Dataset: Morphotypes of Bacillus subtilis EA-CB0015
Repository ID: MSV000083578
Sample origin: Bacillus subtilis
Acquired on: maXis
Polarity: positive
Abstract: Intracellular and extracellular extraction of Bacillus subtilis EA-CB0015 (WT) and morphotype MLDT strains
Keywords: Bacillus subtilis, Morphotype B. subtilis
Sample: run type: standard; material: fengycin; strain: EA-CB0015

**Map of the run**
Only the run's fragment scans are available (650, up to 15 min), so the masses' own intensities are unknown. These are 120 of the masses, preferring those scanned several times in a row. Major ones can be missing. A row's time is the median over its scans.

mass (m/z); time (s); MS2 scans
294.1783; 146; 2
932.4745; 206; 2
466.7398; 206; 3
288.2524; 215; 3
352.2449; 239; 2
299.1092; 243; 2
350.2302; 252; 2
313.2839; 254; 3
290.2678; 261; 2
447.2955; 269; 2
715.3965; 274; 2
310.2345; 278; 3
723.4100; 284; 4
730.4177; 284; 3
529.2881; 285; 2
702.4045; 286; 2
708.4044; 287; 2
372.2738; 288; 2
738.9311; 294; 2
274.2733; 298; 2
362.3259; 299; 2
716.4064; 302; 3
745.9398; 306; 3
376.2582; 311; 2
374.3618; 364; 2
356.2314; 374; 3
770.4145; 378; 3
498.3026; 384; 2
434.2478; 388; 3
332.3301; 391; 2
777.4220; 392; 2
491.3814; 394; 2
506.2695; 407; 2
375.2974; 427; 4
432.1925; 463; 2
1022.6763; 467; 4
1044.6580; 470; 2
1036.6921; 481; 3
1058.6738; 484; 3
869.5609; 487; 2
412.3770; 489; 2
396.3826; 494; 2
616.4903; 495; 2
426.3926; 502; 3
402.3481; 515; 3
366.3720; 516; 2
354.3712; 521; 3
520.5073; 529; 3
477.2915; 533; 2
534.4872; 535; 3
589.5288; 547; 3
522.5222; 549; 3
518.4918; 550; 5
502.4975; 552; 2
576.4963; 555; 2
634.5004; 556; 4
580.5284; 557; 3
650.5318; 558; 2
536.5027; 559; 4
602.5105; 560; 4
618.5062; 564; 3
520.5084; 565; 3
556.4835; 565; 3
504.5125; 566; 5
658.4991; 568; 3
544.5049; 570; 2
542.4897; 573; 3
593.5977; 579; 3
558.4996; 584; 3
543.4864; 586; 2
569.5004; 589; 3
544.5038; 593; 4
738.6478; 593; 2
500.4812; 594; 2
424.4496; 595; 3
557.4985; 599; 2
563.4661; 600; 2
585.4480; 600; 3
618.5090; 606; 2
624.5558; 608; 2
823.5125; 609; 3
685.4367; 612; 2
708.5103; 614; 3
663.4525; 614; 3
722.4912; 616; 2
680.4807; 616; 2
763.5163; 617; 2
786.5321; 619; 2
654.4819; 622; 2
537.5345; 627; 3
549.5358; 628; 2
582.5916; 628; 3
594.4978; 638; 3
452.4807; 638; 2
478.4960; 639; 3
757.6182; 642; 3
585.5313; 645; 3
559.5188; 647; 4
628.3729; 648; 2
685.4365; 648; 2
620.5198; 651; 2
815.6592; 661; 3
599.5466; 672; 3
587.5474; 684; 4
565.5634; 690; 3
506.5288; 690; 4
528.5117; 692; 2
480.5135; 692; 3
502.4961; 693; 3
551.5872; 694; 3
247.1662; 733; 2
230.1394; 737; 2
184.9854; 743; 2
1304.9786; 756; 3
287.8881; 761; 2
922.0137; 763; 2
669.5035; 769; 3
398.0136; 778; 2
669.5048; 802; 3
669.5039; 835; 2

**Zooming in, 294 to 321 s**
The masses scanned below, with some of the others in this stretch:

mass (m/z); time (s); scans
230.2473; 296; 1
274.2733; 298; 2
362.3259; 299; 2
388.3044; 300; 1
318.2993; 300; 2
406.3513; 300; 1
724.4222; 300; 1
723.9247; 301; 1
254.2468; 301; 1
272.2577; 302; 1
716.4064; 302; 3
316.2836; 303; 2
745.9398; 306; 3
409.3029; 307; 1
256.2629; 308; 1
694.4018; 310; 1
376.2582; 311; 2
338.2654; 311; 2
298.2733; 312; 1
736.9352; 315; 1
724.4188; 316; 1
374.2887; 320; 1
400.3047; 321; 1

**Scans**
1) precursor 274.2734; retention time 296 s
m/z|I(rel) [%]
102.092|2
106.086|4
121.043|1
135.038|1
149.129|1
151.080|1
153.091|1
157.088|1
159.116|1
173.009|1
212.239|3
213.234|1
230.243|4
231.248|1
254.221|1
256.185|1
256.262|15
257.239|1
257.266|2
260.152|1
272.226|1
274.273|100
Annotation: Best ion formula, uncertain: C16H36NO2+. This scan alone may not settle the call.
Fragment ions:
  274.273 C16H36NO2+ (precursor)
  256.262 C16H34NO+ (H2O lost)
  212.239 C14H30N+ (C2H6O2 lost)
  106.086 C4H12NO2+
  102.092 C5H12NO+

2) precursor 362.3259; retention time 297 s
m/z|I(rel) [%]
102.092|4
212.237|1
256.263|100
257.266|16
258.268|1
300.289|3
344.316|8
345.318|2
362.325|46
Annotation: Ion C20H44NO4+, likely [M+H]+ of C20H43NO4; structure open.
Fragment ions:
  362.325 C20H44NO4+ (precursor)
  344.316 C20H42NO3+ (H2O lost)
  256.263 C16H34NO+
Structure candidates for C20H43NO4 [M+H]+, most likely first:
  15% CCCCCCCCCCCCN(CCO)CCOCCOCCO (in silico)
  6% CCCCCCCCCCCCN(CCOCCO)CCOCCO
  79% other

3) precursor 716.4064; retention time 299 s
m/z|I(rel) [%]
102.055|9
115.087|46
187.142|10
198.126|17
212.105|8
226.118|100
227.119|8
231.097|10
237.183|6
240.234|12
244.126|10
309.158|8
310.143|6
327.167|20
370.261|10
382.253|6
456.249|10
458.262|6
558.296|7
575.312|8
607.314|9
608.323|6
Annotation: Low-mass fragments fit 115.087 C5H11N2O+, 102.055 C4H8NO2+.

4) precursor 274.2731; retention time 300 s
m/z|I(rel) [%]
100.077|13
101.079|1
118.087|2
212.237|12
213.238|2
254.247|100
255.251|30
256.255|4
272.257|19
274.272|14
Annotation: The ion is C16H36NO2+.

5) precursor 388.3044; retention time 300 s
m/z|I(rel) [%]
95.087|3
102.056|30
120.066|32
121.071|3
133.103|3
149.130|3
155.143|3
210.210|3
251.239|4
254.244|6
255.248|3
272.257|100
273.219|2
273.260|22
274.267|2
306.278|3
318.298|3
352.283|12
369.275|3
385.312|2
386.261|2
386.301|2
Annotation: Best ion formula, uncertain: C21H42NO5+.
Fragment ions:
  352.283 C21H38NO3+ (2 H2O lost)
  272.257 C16H34NO2+
  120.066 C4H10NO3+
  102.056 C4H8NO2+

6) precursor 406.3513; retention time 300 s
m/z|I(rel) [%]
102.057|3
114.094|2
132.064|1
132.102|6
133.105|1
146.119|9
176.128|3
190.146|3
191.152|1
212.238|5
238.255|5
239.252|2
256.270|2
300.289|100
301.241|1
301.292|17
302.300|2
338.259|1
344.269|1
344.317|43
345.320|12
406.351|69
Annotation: [M+H]+ of C22H47NO5; a weak lead is CCCCCCCCCCCCN(CCOCCO)CCOCCOCCO or something close to it.
Fragment ions:
  406.351 C22H48NO5+ (precursor)
  344.317 C20H42NO3+ (C2H6O2 lost)
  300.289 C18H38NO2+
  212.238 C14H30N+
  146.119 C7H16NO2+
  132.102 C6H14NO2+

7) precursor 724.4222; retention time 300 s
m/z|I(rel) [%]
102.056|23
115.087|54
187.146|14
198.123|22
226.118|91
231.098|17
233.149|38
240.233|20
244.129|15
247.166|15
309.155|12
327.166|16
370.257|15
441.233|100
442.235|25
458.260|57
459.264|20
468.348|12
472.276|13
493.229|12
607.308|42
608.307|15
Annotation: Low-mass fragments fit 115.087 C5H11N2O+, 102.056 C4H8NO2+.

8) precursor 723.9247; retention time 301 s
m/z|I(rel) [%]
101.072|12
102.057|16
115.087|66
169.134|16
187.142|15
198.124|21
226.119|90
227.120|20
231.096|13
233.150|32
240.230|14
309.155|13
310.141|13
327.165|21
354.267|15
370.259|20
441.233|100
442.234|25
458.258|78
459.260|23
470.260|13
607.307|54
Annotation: Low-mass fragments fit 115.087 C5H11N2O+, 101.072 C4H9N2O+.

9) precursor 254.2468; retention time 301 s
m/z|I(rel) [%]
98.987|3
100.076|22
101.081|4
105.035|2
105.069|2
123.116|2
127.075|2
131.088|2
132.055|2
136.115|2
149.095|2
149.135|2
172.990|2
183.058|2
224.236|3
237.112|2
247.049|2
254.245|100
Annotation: Mass differences fit CH2O to 224.236. Tentative formulas, best first: C16H32NO+ 0.45.

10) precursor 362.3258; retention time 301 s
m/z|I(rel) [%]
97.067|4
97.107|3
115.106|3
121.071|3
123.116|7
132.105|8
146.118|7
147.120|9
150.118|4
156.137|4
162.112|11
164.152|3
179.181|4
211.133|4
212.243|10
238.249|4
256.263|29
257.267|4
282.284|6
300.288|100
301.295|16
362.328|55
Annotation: Best ion formula, uncertain: C20H44NO4+. This scan alone may not settle the call.
Fragment ions:
  362.328 C20H44NO4+ (precursor)
  300.288 C18H38NO2+ (C2H6O2 lost)
  256.263 C16H34NO+
  162.112 C7H16NO3+
  146.118 C7H16NO2+
  123.116 C9H15+

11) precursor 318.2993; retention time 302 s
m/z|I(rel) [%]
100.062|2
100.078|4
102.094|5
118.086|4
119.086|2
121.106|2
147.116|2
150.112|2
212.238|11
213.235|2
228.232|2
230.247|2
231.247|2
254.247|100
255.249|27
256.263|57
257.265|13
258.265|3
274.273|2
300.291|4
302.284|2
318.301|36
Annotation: The ion is C18H40NO3+.
Fragment ions:
  318.301 C18H40NO3+ (precursor)
  300.291 C18H38NO2+ (H2O lost)
  256.263 C16H34NO+ (C2H6O2 lost)
  254.247 C16H32NO+
  212.238 C14H30N+

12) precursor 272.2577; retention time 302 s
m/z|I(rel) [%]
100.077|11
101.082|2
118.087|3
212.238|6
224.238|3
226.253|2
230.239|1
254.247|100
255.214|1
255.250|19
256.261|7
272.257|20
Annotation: The ion is C16H34NO2+.
Fragment ions:
  272.257 C16H34NO2+ (precursor)
  254.247 C16H32NO+ (H2O lost)
  212.238 C14H30N+ (C2H4O2 lost)
  100.077 C5H10NO+

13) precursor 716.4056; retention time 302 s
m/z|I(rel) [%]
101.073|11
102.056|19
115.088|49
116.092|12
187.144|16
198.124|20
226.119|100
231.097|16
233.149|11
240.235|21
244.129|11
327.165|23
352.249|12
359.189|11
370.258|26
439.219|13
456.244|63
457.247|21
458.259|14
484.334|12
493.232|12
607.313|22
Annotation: Low-mass fragments fit 115.088 C5H11N2O+, 102.056 C4H8NO2+.

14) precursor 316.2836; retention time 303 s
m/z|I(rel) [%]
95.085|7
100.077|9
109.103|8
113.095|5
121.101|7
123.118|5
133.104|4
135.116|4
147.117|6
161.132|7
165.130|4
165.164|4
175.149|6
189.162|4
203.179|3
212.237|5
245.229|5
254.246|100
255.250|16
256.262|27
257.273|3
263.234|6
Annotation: Ion C18H38NO3+, likely [M+H]+ of C18H37NO3; structure open.
Fragment ions:
  256.262 C16H34NO+ (C2H4O2 lost)
  254.246 C16H32NO+ (C2H6O2 lost)
  245.229 C18H29+
  212.237 C14H30N+
  161.132 C12H17+
  147.117 C11H15+
  135.116 C10H15+
  123.118 C9H15+
  121.101 C9H13+
  113.095 C7H13O+
  100.077 C5H10NO+
  95.085 C7H11+
Structure candidates for C18H37NO3 [M+H]+, most likely first:
  15% N-[2-(2-hydroxyethoxy)ethyl]tetradecanamide, CCCCCCCCCCCCCC(=O)NCCOCCO
  85% other

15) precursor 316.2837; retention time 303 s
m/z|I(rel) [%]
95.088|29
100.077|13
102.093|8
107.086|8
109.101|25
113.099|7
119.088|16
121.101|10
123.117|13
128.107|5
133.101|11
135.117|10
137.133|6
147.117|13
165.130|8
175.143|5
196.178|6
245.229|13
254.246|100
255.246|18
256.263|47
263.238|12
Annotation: Best ion formula, uncertain: C18H38NO3+.
Fragment ions:
  263.238 C18H31O+ (2 H2O + NH3 lost)
  256.263 C16H34NO+ (C2H4O2 lost)
  254.246 C16H32NO+ (C2H6O2 lost)
  245.229 C18H29+
  147.117 C11H15+
  137.133 C10H17+
  135.117 C10H15+
  133.101 C10H13+
  128.107 C7H14NO+
  123.117 C9H15+
  121.101 C9H13+
  109.101 C8H13+
  107.086 C8H11+
  102.093 C5H12NO+
  100.077 C5H10NO+

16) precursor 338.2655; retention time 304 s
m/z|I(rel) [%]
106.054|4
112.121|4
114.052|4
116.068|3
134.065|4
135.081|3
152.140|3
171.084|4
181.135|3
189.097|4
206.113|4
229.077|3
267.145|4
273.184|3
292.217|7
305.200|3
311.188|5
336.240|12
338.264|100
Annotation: Best ion formula, uncertain: C18H37NNaO3+. This ion alone may not settle the call.

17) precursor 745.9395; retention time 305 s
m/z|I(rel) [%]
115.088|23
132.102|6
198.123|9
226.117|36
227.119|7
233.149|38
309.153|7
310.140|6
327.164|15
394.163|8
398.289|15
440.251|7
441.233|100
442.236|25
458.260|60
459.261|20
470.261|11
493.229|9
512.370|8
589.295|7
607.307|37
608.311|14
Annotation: Low-mass fragments fit 115.088 C5H11N2O+.

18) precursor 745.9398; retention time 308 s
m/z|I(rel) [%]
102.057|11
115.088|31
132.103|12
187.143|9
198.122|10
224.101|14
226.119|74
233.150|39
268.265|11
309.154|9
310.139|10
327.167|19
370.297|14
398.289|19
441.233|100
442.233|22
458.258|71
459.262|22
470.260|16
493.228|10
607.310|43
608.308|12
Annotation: Low-mass fragments fit 132.103 C6H14NO2+, 115.088 C5H11N2O+.

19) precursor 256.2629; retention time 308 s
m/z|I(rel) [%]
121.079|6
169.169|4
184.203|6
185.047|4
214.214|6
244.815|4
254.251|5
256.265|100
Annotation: Best ion formula, uncertain: C16H34NO+. This scan alone may not settle the call.

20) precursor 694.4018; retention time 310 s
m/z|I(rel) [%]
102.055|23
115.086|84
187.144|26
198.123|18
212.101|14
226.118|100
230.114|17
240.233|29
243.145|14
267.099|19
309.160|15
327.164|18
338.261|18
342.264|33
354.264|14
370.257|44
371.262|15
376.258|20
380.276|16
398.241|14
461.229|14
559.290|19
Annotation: Low-mass fragments fit 115.086 C5H11N2O+, 102.055 C4H8NO2+.

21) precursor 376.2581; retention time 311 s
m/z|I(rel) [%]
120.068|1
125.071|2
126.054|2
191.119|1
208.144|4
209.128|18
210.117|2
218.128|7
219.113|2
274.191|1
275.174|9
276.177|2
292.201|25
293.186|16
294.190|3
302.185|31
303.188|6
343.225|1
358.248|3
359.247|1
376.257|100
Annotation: Likely CC(C)(C)C(=O)Nc1cc(NC(=O)C(C)(C)C)cc(NC(=O)C(C)(C)C)c1 (C21H33N3O3, [M+H]+).
Fragment ions:
  376.257 C21H34N3O3+ (precursor)
  358.248 C21H32N3O2+ (H2O lost)
  302.185 C17H24N3O2+ (C4H10O lost)
  293.186 C16H25N2O3+ (C5H9N lost)
  292.201 C16H26N3O2+ (C5H8O lost)
  275.174 C16H23N2O2+
  219.113 C12H15N2O2+
  218.128 C12H16N3O+
  209.128 C11H17N2O2+
  208.144 C11H18N3O+
  126.054 C6H8NO2+
  125.071 C6H9N2O+
Structure candidates for C21H33N3O3 [M+H]+, most likely first:
  71% CC(C)(C)C(=O)Nc1cc(NC(=O)C(C)(C)C)cc(NC(=O)C(C)(C)C)c1
  29% other

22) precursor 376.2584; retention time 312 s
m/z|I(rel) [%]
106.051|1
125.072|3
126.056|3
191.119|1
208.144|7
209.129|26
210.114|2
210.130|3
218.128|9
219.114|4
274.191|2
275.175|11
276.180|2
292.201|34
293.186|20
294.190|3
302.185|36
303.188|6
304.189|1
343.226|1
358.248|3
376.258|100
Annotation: Likely CC(C)(C)C(=O)Nc1cc(NC(=O)C(C)(C)C)cc(NC(=O)C(C)(C)C)c1 (C21H33N3O3, [M+H]+).
Fragment ions:
  376.258 C21H34N3O3+ (precursor)
  358.248 C21H32N3O2+ (H2O lost)
  302.185 C17H24N3O2+ (C4H10O lost)
  293.186 C16H25N2O3+ (C5H9N lost)
  292.201 C16H26N3O2+ (C5H8O lost)
  275.175 C16H23N2O2+
  274.191 C16H24N3O+
  219.114 C12H15N2O2+
  218.128 C12H16N3O+
  210.114 C11H16NO3+
  209.129 C11H17N2O2+
  208.144 C11H18N3O+
  126.056 C6H8NO2+
  125.072 C6H9N2O+
Structure candidates for C21H33N3O3 [M+H]+, most likely first:
  71% CC(C)(C)C(=O)Nc1cc(NC(=O)C(C)(C)C)cc(NC(=O)C(C)(C)C)c1
  29% other

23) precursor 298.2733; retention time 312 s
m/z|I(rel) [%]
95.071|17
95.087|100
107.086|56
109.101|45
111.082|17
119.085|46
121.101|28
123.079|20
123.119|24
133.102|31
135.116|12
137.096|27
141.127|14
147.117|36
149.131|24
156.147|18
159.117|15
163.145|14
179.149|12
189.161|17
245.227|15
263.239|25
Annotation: The ion is C18H36NO2+.
Fragment ions:
  263.239 C18H31O+ (H2O + NH3 lost)
  245.227 C18H29+ (2 H2O + NH3 lost)
  159.117 C12H15+
  147.117 C11H15+
  141.127 C9H17O+
  137.096 C9H13O+
  135.116 C10H15+
  133.102 C10H13+
  121.101 C9H13+
  119.085 C9H11+
  111.082 C7H11O+
  109.101 C8H13+
  107.086 C8H11+

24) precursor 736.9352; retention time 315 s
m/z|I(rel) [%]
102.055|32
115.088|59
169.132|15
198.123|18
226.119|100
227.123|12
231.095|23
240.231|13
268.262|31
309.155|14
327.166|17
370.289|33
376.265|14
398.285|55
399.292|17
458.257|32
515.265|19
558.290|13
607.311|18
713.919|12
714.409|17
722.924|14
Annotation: Low-mass fragments fit 115.088 C5H11N2O+, 102.055 C4H8NO2+.

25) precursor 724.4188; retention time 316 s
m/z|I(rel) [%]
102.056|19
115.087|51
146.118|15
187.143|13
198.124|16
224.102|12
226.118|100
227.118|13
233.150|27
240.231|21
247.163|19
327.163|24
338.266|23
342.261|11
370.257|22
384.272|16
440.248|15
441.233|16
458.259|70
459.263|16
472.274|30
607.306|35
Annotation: Low-mass fragments fit 115.087 C5H11N2O+, 102.056 C4H8NO2+.

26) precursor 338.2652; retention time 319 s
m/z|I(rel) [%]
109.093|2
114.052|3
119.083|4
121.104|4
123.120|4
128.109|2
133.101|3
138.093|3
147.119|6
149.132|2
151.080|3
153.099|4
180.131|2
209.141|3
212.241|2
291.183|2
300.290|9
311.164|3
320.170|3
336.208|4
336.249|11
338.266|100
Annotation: Low-mass fragments fit 138.093 C8H12NO+, 128.109 C7H14NO+.

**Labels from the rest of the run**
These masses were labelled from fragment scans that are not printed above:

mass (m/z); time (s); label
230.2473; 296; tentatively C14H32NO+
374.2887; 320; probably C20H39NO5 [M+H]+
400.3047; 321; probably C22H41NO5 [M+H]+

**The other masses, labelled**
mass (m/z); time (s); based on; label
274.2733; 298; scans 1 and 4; tentatively C16H36NO2+
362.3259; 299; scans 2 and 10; probably C20H43NO4 [M+H]+
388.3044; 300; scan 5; tentatively C21H42NO5+
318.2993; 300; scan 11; C18H40NO3+
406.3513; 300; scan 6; tentatively CCCCCCCCCCCCN(CCOCCO)CCOCCOCCO or an isomer, C22H47NO5 [M+H]+, usually a lab contaminant
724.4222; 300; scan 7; unlabelled
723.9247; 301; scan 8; unlabelled
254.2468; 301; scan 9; unlabelled
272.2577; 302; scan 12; C16H34NO2+
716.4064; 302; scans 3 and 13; unlabelled
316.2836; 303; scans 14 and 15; probably C18H37NO3 [M+H]+
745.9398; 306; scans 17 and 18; unlabelled
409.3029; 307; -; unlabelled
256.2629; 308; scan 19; tentatively C16H34NO+
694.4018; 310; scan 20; unlabelled
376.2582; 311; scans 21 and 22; likely CC(C)(C)C(=O)Nc1cc(NC(=O)C(C)(C)C)cc(NC(=O)C(C)(C)C)c1, C21H33N3O3 [M+H]+, usually a lab contaminant
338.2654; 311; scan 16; tentatively C18H37NNaO3+
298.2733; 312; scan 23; C18H36NO2+
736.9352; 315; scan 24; unlabelled
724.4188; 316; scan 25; unlabelled